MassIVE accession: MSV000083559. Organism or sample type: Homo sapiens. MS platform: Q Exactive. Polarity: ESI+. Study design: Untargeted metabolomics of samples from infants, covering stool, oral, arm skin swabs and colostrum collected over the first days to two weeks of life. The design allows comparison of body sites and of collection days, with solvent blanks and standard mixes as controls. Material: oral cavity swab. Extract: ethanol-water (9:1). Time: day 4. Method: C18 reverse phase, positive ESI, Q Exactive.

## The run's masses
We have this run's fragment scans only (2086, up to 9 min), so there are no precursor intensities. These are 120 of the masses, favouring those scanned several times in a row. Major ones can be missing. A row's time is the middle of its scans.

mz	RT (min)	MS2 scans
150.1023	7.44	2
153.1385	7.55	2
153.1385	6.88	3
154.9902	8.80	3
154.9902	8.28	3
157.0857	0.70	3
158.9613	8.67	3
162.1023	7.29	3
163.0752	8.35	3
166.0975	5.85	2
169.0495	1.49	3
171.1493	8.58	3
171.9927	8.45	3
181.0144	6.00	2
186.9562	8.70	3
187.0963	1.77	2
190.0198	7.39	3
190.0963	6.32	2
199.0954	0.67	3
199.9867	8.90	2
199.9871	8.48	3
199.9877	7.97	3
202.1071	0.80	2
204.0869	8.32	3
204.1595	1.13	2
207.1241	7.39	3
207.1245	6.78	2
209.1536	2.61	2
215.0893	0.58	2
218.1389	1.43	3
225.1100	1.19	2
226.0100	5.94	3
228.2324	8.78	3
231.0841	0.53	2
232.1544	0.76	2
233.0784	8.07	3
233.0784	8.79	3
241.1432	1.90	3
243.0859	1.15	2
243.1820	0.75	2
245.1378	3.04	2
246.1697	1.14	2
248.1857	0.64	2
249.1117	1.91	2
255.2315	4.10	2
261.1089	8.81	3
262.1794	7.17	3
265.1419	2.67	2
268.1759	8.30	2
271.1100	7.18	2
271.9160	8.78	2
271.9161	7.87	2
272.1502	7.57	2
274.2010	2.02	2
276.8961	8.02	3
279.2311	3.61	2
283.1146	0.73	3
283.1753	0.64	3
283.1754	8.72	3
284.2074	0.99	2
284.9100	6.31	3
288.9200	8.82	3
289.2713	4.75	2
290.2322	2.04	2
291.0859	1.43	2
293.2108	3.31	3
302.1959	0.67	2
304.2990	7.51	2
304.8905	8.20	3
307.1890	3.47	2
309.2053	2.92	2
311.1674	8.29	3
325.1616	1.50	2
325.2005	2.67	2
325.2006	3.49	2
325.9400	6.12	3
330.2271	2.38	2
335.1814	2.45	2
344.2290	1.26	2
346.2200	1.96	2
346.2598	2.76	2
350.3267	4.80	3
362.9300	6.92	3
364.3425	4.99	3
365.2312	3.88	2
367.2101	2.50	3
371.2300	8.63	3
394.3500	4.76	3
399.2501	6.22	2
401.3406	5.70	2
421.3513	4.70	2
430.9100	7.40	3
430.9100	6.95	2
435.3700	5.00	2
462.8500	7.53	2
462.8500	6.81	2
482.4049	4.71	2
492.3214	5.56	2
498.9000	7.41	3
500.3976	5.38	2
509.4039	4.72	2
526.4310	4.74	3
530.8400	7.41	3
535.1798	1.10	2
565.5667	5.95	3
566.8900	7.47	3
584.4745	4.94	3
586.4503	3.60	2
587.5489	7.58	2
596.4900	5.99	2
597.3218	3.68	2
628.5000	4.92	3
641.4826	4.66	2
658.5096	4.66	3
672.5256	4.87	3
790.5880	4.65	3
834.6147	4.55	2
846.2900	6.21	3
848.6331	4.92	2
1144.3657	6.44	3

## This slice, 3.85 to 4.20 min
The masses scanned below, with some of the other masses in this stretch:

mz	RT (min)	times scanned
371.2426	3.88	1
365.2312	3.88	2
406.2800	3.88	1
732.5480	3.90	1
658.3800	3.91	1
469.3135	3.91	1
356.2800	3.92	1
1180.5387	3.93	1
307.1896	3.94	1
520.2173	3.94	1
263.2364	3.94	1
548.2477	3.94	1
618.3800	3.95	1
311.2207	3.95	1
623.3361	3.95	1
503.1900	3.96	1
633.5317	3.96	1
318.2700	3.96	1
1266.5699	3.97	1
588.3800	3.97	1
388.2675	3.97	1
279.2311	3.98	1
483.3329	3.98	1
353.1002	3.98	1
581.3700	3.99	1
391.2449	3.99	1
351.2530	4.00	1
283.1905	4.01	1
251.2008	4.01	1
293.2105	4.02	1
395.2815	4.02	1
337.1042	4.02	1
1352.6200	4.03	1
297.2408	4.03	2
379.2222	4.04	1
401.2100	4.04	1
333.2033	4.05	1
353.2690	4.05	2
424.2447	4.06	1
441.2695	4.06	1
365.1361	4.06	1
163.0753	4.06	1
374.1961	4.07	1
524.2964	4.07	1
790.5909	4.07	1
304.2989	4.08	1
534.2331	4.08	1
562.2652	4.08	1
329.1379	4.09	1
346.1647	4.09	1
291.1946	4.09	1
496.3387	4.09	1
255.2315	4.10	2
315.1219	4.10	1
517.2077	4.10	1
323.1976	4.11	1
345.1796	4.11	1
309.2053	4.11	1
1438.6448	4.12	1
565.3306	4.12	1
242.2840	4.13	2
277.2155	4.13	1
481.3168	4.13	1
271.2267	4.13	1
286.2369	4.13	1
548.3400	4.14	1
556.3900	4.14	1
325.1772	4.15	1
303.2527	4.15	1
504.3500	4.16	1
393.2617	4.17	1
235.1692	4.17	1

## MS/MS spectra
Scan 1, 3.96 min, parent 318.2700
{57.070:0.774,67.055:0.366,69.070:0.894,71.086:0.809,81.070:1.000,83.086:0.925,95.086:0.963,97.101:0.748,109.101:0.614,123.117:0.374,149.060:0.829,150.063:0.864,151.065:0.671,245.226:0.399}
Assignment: Low-mass fragments fit 109.101 C8H13+, 97.101 C7H13+, 95.086 C7H11+, 83.086 C6H11+, 81.070 C6H9+, 71.086 C5H11+, 69.070 C5H9+, 67.055 C5H7+, 57.070 C4H9+.

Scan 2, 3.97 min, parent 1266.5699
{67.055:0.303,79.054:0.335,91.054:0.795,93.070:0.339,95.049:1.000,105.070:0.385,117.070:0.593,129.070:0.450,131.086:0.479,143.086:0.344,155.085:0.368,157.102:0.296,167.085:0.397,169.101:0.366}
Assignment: Low-mass fragments fit 169.101 C13H13+, 157.102 C12H13+, 155.085 C12H11+, 143.086 C11H11+, 131.086 C10H11+, 129.070 C10H9+, 117.070 C9H9+, 105.070 C8H9+, 93.070 C7H9+, 91.054 C7H7+, 79.054 C6H7+, 67.055 C5H7+.

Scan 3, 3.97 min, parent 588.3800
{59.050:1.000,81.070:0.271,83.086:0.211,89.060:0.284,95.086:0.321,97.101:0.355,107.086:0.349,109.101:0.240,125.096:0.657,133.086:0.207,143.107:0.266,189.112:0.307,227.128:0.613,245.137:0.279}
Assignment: Low-mass fragments fit 109.101 C8H13+, 107.086 C8H11+, 97.101 C7H13+, 95.086 C7H11+, 89.060 C4H9O2+, 83.086 C6H11+, 81.070 C6H9+, 59.050 C3H7O+.

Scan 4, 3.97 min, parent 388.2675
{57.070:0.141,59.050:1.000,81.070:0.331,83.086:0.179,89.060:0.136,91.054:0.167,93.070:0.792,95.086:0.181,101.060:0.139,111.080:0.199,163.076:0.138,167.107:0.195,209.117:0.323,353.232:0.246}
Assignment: Likely formula C20H34O6 ([M+NH4]+, ion C20H38NO6+).
Candidates for C20H34O6 [M+NH4]+, with the chance of each:
  C=C1CC(C)C(O)C(C)C(O)C(C)C(=O)OC(C)C(C)C(O)C(C)C1=O (11%)
  CCC1OC(=O)C(C)C(=O)C(C)C(O)C(C)CCC(=O)C(C)C(O)C1C (7%)
  other (82%)
Annotated peaks:
  353.232: C20H33O5+ (H2O + NH3 lost)
  209.117: C12H17O3+
  167.107: C10H15O2+
  163.076: C10H11O2+
  111.080: C7H11O+
  101.060: C5H9O2+
  95.086: C7H11+
  93.070: C7H9+
  91.054: C7H7+
  89.060: C4H9O2+
  83.086: C6H11+
  81.070: C6H9+
  59.050: C3H7O+
  57.070: C4H9+

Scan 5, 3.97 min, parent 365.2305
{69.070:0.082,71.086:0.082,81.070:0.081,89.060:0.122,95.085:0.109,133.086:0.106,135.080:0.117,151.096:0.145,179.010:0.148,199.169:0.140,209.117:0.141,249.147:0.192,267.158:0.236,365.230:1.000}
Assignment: Low-mass fragments fit 95.085 C7H11+, 89.060 C4H9O2+, 81.070 C6H9+, 71.086 C5H11+, 69.070 C5H9+.

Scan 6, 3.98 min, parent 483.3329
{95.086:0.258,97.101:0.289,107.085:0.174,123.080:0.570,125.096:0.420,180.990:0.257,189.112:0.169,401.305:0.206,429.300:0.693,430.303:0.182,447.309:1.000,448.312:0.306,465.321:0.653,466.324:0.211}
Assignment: Tentative composition C27H47O7+. This scan alone may not settle the call.
Annotated peaks:
  465.321: C27H45O6+ (H2O lost)
  447.309: C27H43O5+ (2 H2O lost)
  429.300: C27H41O4+ (3 H2O lost)
  401.305: C26H41O3+
  189.112: C9H17O4+
  125.096: C8H13O+
  123.080: C8H11O+
  107.085: C8H11+
  97.101: C7H13+
  95.086: C7H11+

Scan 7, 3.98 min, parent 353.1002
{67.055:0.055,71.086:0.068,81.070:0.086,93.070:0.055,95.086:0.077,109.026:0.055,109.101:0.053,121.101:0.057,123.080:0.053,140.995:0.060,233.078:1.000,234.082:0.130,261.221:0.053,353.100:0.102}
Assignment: Tentative composition C18H18NaO6+.
Annotated peaks:
  353.100: C18H18NaO6+ precursor
  233.078: C11H14NaO4+ (C7H4O2 lost)
  123.080: C8H11O+
  121.101: C9H13+
  109.101: C8H13+
  109.026: C4H6NaO2+
  95.086: C7H11+
  93.070: C7H9+
  81.070: C6H9+
  71.086: C5H11+
  67.055: C5H7+

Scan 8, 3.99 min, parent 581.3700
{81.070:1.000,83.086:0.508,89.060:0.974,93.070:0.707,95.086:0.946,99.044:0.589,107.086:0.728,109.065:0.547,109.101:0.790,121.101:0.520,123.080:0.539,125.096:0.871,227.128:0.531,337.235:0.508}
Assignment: Low-mass fragments fit 121.101 C9H13+, 109.101 C8H13+, 107.086 C8H11+, 95.086 C7H11+, 93.070 C7H9+, 89.060 C4H9O2+, 83.086 C6H11+, 81.070 C6H9+. Tentative formulas, best first: C32H53O9+ 0.27.

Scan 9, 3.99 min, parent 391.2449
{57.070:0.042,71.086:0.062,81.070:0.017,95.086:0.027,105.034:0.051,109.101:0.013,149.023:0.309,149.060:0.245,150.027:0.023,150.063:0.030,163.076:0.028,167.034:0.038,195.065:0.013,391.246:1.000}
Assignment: Likely formula C21H36O5 ([M+Na]+, ion C21H36NaO5+). This scan alone may not settle the call.
Annotated peaks:
  391.246: C21H36NaO5+ precursor
  195.065: C10H11O4+
  167.034: C8H7O4+
  163.076: C10H11O2+
  149.060: C9H9O2+
  149.023: C8H5O3+
  109.101: C8H13+
  105.034: C7H5O+
  95.086: C7H11+
  81.070: C6H9+
  71.086: C5H11+
  57.070: C4H9+

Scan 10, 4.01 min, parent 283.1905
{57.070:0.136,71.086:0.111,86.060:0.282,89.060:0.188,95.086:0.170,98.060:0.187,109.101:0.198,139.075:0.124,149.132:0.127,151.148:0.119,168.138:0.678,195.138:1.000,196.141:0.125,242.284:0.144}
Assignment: Likely formula C16H26O4 ([M+H]+, ion C16H27O4+).
Annotated peaks:
  195.138: C12H19O2+ (C4H8O2 lost)
  151.148: C11H19+ (C5H8O4 lost)
  149.132: C11H17+ (C5H10O4 lost)
  139.075: C8H11O2+ (C8H16O2 lost)
  109.101: C8H13+ (C8H14O4 lost)
  95.086: C7H11+ (C9H16O4 lost)
  71.086: C5H11+
  57.070: C4H9+

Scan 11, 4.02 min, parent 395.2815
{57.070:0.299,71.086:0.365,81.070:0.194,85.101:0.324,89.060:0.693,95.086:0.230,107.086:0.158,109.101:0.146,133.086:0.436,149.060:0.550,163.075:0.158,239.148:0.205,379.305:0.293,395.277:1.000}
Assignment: Tentative composition C23H39O5+. This scan alone may not settle the call.
Annotated peaks:
  395.277: C23H39O5+ precursor
  163.075: C10H11O2+
  149.060: C9H9O2+
  109.101: C8H13+
  107.086: C8H11+
  95.086: C7H11+
  85.101: C6H13+
  81.070: C6H9+
  71.086: C5H11+
  57.070: C4H9+

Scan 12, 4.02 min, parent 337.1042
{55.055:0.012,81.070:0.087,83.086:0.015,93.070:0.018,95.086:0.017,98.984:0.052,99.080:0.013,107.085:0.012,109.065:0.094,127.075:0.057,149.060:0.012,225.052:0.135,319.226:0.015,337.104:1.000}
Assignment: Tentative composition C18H18NaO5+. This scan alone may not settle the call.
Annotated peaks:
  337.104: C18H18NaO5+ precursor
  225.052: C12H10NaO3+ (C6H8O2 lost)
  149.060: C9H9O2+ (C9H9NaO3 lost)
  127.075: C7H11O2+
  109.065: C7H9O+
  107.085: C8H11+
  99.080: C6H11O+
  95.086: C7H11+
  93.070: C7H9+
  83.086: C6H11+
  81.070: C6H9+
  55.055: C4H7+

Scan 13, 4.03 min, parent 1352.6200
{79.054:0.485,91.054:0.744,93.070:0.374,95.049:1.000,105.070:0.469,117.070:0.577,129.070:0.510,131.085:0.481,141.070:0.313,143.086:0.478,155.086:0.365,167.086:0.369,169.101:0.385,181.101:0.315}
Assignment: Low-mass fragments fit 169.101 C13H13+, 155.086 C12H11+, 143.086 C11H11+, 141.070 C11H9+, 131.085 C10H11+, 129.070 C10H9+, 117.070 C9H9+, 105.070 C8H9+, 93.070 C7H9+, 91.054 C7H7+, 79.054 C6H7+.

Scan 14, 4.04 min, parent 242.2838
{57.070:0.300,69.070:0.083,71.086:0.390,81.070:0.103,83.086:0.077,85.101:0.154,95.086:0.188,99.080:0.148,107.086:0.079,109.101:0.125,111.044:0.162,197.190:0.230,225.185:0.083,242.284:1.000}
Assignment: Composition C16H36N+; not identified further.

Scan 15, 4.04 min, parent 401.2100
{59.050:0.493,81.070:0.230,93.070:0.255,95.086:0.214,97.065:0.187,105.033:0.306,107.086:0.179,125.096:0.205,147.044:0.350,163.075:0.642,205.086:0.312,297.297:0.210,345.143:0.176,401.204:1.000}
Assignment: Low-mass fragments fit 107.086 C8H11+, 95.086 C7H11+, 93.070 C7H9+, 81.070 C6H9+, 59.050 C3H7O+.

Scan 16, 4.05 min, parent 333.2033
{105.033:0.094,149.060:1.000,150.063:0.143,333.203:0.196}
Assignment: Tentative composition C18H30NaO4+. This spectrum alone may not be enough to confirm it.
Annotated peaks:
  333.203: C18H30NaO4+ precursor
  149.060: C9H9O2+
  105.033: C7H5O+

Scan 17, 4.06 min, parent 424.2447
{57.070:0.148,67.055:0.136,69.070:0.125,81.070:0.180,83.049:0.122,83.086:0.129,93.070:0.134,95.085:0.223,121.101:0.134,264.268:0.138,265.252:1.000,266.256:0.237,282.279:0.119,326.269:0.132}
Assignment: Tentative composition C24H35NNaO4+. This ion alone may not settle the call.
Annotated peaks:
  265.252: C18H33O+ (C6H2NNaO3 lost)
  121.101: C9H13+
  95.085: C7H11+
  93.070: C7H9+
  83.086: C6H11+
  83.049: C5H7O+
  81.070: C6H9+
  69.070: C5H9+
  67.055: C5H7+
  57.070: C4H9+

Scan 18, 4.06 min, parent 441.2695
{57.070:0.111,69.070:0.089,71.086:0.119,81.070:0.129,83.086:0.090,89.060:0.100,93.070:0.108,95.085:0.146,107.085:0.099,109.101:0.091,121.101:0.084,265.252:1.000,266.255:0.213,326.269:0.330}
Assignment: Low-mass fragments fit 121.101 C9H13+, 109.101 C8H13+, 107.085 C8H11+, 95.085 C7H11+, 93.070 C7H9+, 89.060 C4H9O2+, 83.086 C6H11+, 81.070 C6H9+, 71.086 C5H11+, 69.070 C5H9+, 57.070 C4H9+. Tentative formulas, best first: C21H37N4O6+ 0.44.

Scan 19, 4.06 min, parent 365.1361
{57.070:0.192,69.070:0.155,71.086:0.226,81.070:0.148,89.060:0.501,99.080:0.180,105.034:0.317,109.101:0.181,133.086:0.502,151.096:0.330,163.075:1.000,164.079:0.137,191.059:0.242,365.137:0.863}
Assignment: Likely Di(propylene glycol) dibenzoate, CC(COCC(C)OC(=O)c1ccccc1)OC(=O)c1ccccc1 or a close isomer (C20H22O5, [M+Na]+). This ion alone may not settle the call.
Annotated peaks:
  365.137: C20H22NaO5+ precursor
  163.075: C10H11O2+
  151.096: C6H15O4+
  109.101: C8H13+
  105.034: C7H5O+
  99.080: C6H11O+
  81.070: C6H9+
  71.086: C5H11+
  69.070: C5H9+
  57.070: C4H9+

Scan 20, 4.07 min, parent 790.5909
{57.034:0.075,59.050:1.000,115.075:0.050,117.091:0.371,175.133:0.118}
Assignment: Likely CC(O)COC(C)COC(C)COC(C)COC(C)COC(C)COC(C)COC(C)COC(C)COC(C)COC(C)COC(C)COC(C)CO (C39H80O14, [M+NH4]+). Likely class: Organooxygen compounds.
Candidates for C39H80O14 [M+NH4]+, with the chance of each:
  CC(O)COC(C)COC(C)COC(C)COC(C)COC(C)COC(C)COC(C)COC(C)COC(C)COC(C)COC(C)COC(C)CO (77%)
  other (23%)
Annotated peaks:
  175.133: C9H19O3+
  117.091: C6H13O2+
  115.075: C6H11O2+
  59.050: C3H7O+
  57.034: C3H5O+

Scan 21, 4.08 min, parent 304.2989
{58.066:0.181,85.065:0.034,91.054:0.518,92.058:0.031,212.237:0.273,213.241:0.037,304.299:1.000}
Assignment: Tentatively Benzododecinium, CCCCCCCCCCCC[N+](C)(C)Cc1ccccc1 or a related isomer (C21H38N, [M]+).
Annotated peaks:
  304.299: C21H38N+ precursor
  212.237: C14H30N+ (C7H8 lost)
  91.054: C7H7+
  58.066: C3H8N+

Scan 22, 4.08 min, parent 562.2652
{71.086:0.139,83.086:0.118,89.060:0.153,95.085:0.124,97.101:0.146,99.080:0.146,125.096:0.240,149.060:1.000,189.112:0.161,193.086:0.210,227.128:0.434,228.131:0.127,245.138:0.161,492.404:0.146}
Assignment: Tentative composition C29H40NO10+.
Annotated peaks:
  245.138: C12H21O5+
  227.128: C12H19O4+
  193.086: C11H13O3+
  189.112: C9H17O4+
  149.060: C9H9O2+
  125.096: C8H13O+
  99.080: C6H11O+
  97.101: C7H13+
  95.085: C7H11+
  89.060: C4H9O2+
  83.086: C6H11+
  71.086: C5H11+

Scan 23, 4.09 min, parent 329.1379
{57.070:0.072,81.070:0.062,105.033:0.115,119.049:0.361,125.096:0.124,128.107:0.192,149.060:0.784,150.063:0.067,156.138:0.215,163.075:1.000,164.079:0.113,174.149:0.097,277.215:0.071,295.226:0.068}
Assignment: [M+H]+ of C19H20O5; best candidate, uncertain: 2-(2-benzoyloxyethoxy)ethyl 4-methylbenzoate, Cc1ccc(C(=O)OCCOCCOC(=O)c2ccccc2)cc1. Likely class: Benzene and substituted derivatives.
Candidates for C19H20O5 [M+H]+, with the chance of each:
  2-(2-benzoyloxyethoxy)ethyl 4-methylbenzoate, Cc1ccc(C(=O)OCCOCCOC(=O)c2ccccc2)cc1 (57%)
  other (43%)
Annotated peaks:
  163.075: C10H11O2+ (C9H10O3 lost)
  149.060: C9H9O2+ (C10H12O3 lost)
  125.096: C8H13O+
  119.049: C8H7O+
  105.033: C7H5O+
  81.070: C6H9+
  57.070: C4H9+

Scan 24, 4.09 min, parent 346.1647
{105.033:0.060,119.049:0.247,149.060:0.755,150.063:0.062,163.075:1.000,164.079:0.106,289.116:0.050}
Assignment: Comes out with scan 23, and the two masses fit one molecule, C19H20O5, as [M+H]+ there and [M+NH4]+ here. Tentatively 2-(2-benzoyloxyethoxy)ethyl 4-methylbenzoate, Cc1ccc(C(=O)OCCOCCOC(=O)c2ccccc2)cc1 or a related isomer (C19H20O5, [M+NH4]+). Likely class: Benzene and substituted derivatives.
Candidates for C19H20O5 [M+NH4]+, with the chance of each:
  2-(2-benzoyloxyethoxy)ethyl 4-methylbenzoate, Cc1ccc(C(=O)OCCOCCOC(=O)c2ccccc2)cc1 (39%)
  Cc1cccc(C(=O)OCCOCCOC(=O)c2ccccc2)c1 (in silico) (4%)
  other (57%)
Annotated peaks:
  163.075: C10H11O2+ (C9H13NO3 lost)
  149.060: C9H9O2+ (C10H15NO3 lost)
  119.049: C8H7O+
  105.033: C7H5O+

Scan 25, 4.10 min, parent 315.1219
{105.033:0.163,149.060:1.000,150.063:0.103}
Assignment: Likely Diethylene glycol dibenzoate, O=C(OCCOCCOC(=O)c1ccccc1)c1ccccc1 (C18H18O5, [M+H]+).
Candidates for C18H18O5 [M+H]+, with the chance of each:
  Diethylene glycol dibenzoate, O=C(OCCOCCOC(=O)c1ccccc1)c1ccccc1 (84%)
  other (16%)
Annotated peaks:
  149.060: C9H9O2+ (C9H10O3 lost)
  105.033: C7H5O+ benzoyl

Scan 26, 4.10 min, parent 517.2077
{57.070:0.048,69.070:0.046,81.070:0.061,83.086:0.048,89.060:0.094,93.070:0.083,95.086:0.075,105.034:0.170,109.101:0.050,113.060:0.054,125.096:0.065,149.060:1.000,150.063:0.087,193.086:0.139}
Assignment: Tentative composition C27H33O10+.
Candidates for C27H32O10 [M+H]+, with the chance of each:
  O=C(CCCC(=O)OCCOCCOC(=O)c1ccccc1)OCCOCCOC(=O)c1ccccc1 (in silico) (11%)
  other (89%)
Annotated peaks:
  193.086: C11H13O3+
  149.060: C9H9O2+
  125.096: C8H13O+
  113.060: C6H9O2+
  109.101: C8H13+
  105.034: C7H5O+
  95.086: C7H11+
  93.070: C7H9+
  89.060: C4H9O2+
  83.086: C6H11+
  81.070: C6H9+
  69.070: C5H9+
  57.070: C4H9+

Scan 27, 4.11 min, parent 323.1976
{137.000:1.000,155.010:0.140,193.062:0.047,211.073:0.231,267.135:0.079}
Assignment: Likely butyl 3-dibutoxyphosphorylpropanoate, CCCCOC(=O)CCP(=O)(OCCCC)OCCCC (C15H31O5P, [M+H]+).
Candidates for C15H31O5P [M+H]+, with the chance of each:
  butyl 3-dibutoxyphosphorylpropanoate, CCCCOC(=O)CCP(=O)(OCCCC)OCCCC (73%)
  other (27%)
Annotated peaks:
  267.135: C11H24O5P+ (C4H8 lost)
  211.073: C7H16O5P+ (C8H16 lost)
  193.062: C7H14O4P+ (C8H18O lost)
  155.010: C3H8O5P+ (C12H24 lost)
  137.000: C3H6O4P+ (C12H26O lost)

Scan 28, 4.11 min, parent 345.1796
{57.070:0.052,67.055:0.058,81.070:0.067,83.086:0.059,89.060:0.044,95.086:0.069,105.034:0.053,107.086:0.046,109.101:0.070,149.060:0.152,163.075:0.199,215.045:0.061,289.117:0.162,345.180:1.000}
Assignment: Comes out with scan 27, and together they fit one molecule, C15H31O5P, as [M+H]+ there and [M+Na]+ here. [M+Na]+ of C15H31O5P; best candidate, uncertain: butyl 3-dibutoxyphosphorylpropanoate, CCCCOC(=O)CCP(=O)(OCCCC)OCCCC. Likely class: Organic phosphonic acids and derivatives. This ion alone may not settle the call.
Annotated peaks:
  345.180: C15H31NaO5P+ precursor
  289.117: C11H23NaO5P+ (C4H8 lost)
  215.045: C7H13NaO4P+ (C8H18O lost)
  163.075: C10H11O2+
  149.060: C9H9O2+
  109.101: C8H13+
  107.086: C8H11+
  105.034: C7H5O+
  95.086: C7H11+
  89.060: C4H9O2+
  83.086: C6H11+
  81.070: C6H9+
  67.055: C5H7+
  57.070: C4H9+

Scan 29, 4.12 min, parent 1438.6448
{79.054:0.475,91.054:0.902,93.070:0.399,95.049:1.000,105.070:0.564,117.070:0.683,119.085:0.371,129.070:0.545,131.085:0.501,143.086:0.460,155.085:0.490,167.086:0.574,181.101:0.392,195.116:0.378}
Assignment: Low-mass fragments fit 155.085 C12H11+, 143.086 C11H11+, 131.085 C10H11+, 129.070 C10H9+, 119.085 C9H11+, 117.070 C9H9+, 105.070 C8H9+, 93.070 C7H9+, 91.054 C7H7+, 79.054 C6H7+.

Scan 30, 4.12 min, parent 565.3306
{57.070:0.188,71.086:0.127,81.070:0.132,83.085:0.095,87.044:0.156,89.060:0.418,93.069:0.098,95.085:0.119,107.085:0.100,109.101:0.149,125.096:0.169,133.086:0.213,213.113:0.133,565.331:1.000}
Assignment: Tentative composition C29H50NaO9+. This ion alone may not settle the call.
Annotated peaks:
  565.331: C29H50NaO9+ precursor
  213.113: C11H17O4+
  133.086: C6H13O3+
  125.096: C8H13O+
  109.101: C8H13+
  107.085: C8H11+
  95.085: C7H11+
  93.069: C7H9+
  89.060: C4H9O2+
  87.044: C4H7O2+
  83.085: C6H11+
  81.070: C6H9+
  71.086: C5H11+
  57.070: C4H9+

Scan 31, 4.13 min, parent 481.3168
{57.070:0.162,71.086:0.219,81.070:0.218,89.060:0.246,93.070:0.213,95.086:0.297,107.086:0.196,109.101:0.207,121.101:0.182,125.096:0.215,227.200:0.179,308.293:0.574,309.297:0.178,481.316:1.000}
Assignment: Tentative composition C27H45O7+. This scan alone may not settle the call.
Annotated peaks:
  481.316: C27H45O7+ precursor
  227.200: C14H27O2+
  125.096: C8H13O+
  121.101: C9H13+
  109.101: C8H13+
  107.086: C8H11+
  95.086: C7H11+
  93.070: C7H9+
  81.070: C6H9+
  71.086: C5H11+
  57.070: C4H9+

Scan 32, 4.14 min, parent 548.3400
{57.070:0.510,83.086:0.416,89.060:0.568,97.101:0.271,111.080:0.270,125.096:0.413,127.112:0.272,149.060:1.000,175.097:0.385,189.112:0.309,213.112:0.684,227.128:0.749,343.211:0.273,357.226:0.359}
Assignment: Tentative composition C27H50NO10+.
Annotated peaks:
  357.226: C19H33O6+ (C8H17NO4 lost)
  343.211: C18H31O6+
  227.128: C12H19O4+
  213.112: C11H17O4+
  189.112: C9H17O4+
  175.097: C8H15O4+
  149.060: C9H9O2+
  127.112: C8H15O+
  125.096: C8H13O+
  111.080: C7H11O+
  97.101: C7H13+
  89.060: C4H9O2+
  83.086: C6H11+
  57.070: C4H9+

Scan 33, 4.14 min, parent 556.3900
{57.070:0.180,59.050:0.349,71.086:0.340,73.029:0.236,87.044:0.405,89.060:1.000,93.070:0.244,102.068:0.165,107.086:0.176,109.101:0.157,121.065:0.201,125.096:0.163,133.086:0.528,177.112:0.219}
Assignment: Low-mass fragments fit 109.101 C8H13+, 107.086 C8H11+, 93.070 C7H9+, 89.060 C4H9O2+, 87.044 C4H7O2+, 73.029 C3H5O2+, 71.086 C5H11+, 59.050 C3H7O+, 57.070 C4H9+.

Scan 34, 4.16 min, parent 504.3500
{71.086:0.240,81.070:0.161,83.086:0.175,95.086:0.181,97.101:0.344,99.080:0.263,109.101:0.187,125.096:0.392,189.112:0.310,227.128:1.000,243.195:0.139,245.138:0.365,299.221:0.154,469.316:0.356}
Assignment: Tentative composition C26H50NO8+.
Annotated peaks:
  469.316: C26H45O7+ (H2O + NH3 lost)
  299.221: C17H31O4+
  245.138: C12H21O5+
  243.195: C14H27O3+
  227.128: C12H19O4+
  189.112: C9H17O4+
  125.096: C8H13O+
  109.101: C8H13+
  99.080: C6H11O+
  97.101: C7H13+
  95.086: C7H11+
  83.086: C6H11+
  81.070: C6H9+
  71.086: C5H11+

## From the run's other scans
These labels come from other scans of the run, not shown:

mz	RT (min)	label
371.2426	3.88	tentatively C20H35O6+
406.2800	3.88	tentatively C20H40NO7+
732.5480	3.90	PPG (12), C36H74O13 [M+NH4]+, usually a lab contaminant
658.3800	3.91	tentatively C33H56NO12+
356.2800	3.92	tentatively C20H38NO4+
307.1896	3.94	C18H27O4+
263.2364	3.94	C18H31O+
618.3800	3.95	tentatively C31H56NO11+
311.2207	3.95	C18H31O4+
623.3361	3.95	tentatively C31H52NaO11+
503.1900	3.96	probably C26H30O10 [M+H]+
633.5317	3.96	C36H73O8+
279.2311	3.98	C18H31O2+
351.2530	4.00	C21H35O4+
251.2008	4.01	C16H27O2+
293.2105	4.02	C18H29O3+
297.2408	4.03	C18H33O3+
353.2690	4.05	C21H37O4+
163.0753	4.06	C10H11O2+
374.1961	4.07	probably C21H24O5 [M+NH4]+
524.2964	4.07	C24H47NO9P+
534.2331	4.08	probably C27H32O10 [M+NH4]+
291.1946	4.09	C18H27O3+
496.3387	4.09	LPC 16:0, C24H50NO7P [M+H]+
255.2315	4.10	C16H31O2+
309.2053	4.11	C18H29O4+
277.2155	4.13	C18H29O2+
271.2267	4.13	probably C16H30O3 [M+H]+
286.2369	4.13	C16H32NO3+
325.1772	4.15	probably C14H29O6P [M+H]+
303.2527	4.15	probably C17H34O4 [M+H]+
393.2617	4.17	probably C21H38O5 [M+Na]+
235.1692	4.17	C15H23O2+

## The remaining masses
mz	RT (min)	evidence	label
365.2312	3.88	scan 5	unknown
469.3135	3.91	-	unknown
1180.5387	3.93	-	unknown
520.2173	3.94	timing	probably [M+NH4]+ of the molecule that gives 503.1900 (C26H30O10)
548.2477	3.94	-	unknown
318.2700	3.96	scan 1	unknown
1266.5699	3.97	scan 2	unknown
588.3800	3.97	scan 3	unknown
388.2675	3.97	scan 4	probably C20H34O6 [M+NH4]+
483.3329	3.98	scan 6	tentatively C27H47O7+
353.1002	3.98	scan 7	tentatively C18H18NaO6+
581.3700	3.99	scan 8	unknown
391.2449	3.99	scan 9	probably C21H36O5 [M+Na]+
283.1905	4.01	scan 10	probably C16H26O4 [M+H]+
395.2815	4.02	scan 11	tentatively C23H39O5+
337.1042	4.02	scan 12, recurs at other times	tentatively C18H18NaO5+ (perhaps background, or a peak's tail)
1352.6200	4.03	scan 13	unknown
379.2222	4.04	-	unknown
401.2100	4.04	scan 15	unknown
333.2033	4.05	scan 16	tentatively C18H30NaO4+
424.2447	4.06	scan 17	tentatively C24H35NNaO4+
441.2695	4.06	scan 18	unknown
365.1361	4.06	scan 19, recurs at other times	likely Di(propylene glycol) dibenzoate or an isomer, C20H22O5 [M+Na]+, usually a lab contaminant (perhaps background, or a peak's tail)
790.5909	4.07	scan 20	likely CC(O)COC(C)COC(C)COC(C)COC(C)COC(C)COC(C)COC(C)COC(C)COC(C)COC(C)COC(C)COC(C)CO, C39H80O14 [M+NH4]+, usually a lab contaminant
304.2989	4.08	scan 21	tentatively Benzododecinium or an isomer, C21H38N [M]+, usually a lab contaminant
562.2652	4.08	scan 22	tentatively C29H40NO10+
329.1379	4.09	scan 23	tentatively 2-(2-benzoyloxyethoxy)ethyl 4-methylbenzoate, C19H20O5 [M+H]+, usually a lab contaminant
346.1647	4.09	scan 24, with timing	probably [M+NH4]+ of the molecule that gives 329.1379 (tentatively 2-(2-benzoyloxyethoxy)ethyl 4-methylbenzoate), usually a lab contaminant
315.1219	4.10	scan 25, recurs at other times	likely Diethylene glycol dibenzoate, C18H18O5 [M+H]+, usually a lab contaminant (perhaps background, or a peak's tail)
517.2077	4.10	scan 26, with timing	probably [M+H]+ of the molecule that gives 534.2331 (C27H32O10)
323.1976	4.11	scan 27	likely butyl 3-dibutoxyphosphorylpropanoate, C15H31O5P [M+H]+, usually a lab contaminant
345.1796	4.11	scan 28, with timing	probably [M+Na]+ of the molecule that gives 323.1976 (likely butyl 3-dibutoxyphosphorylpropanoate), usually a lab contaminant
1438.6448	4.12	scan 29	unknown
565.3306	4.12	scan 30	tentatively C29H50NaO9+
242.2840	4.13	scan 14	probably C16H36N+
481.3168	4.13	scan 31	tentatively C27H45O7+
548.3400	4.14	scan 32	tentatively C27H50NO10+
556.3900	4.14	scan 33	unknown
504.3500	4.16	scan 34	tentatively C26H50NO8+

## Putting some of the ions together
- At 3.96 min, 2 masses probably come from one molecule, C26H30O10: 503.1900 [M+H]+ and 520.2173 [M+NH4]+.
- At 4.08 min, 2 masses probably come from one molecule, C27H32O10: 534.2331 [M+NH4]+ and 517.2077 [M+H]+.
- At 4.09 min, 2 masses probably come from one molecule, tentatively 2-(2-benzoyloxyethoxy)ethyl 4-methylbenzoate (C19H20O5), usually a lab contaminant: 329.1379 [M+H]+ and 346.1647 [M+NH4]+.
- At 4.11 min, 2 masses probably come from one molecule, likely butyl 3-dibutoxyphosphorylpropanoate (C15H31O5P), usually a lab contaminant: 323.1976 [M+H]+ and 345.1796 [M+Na]+.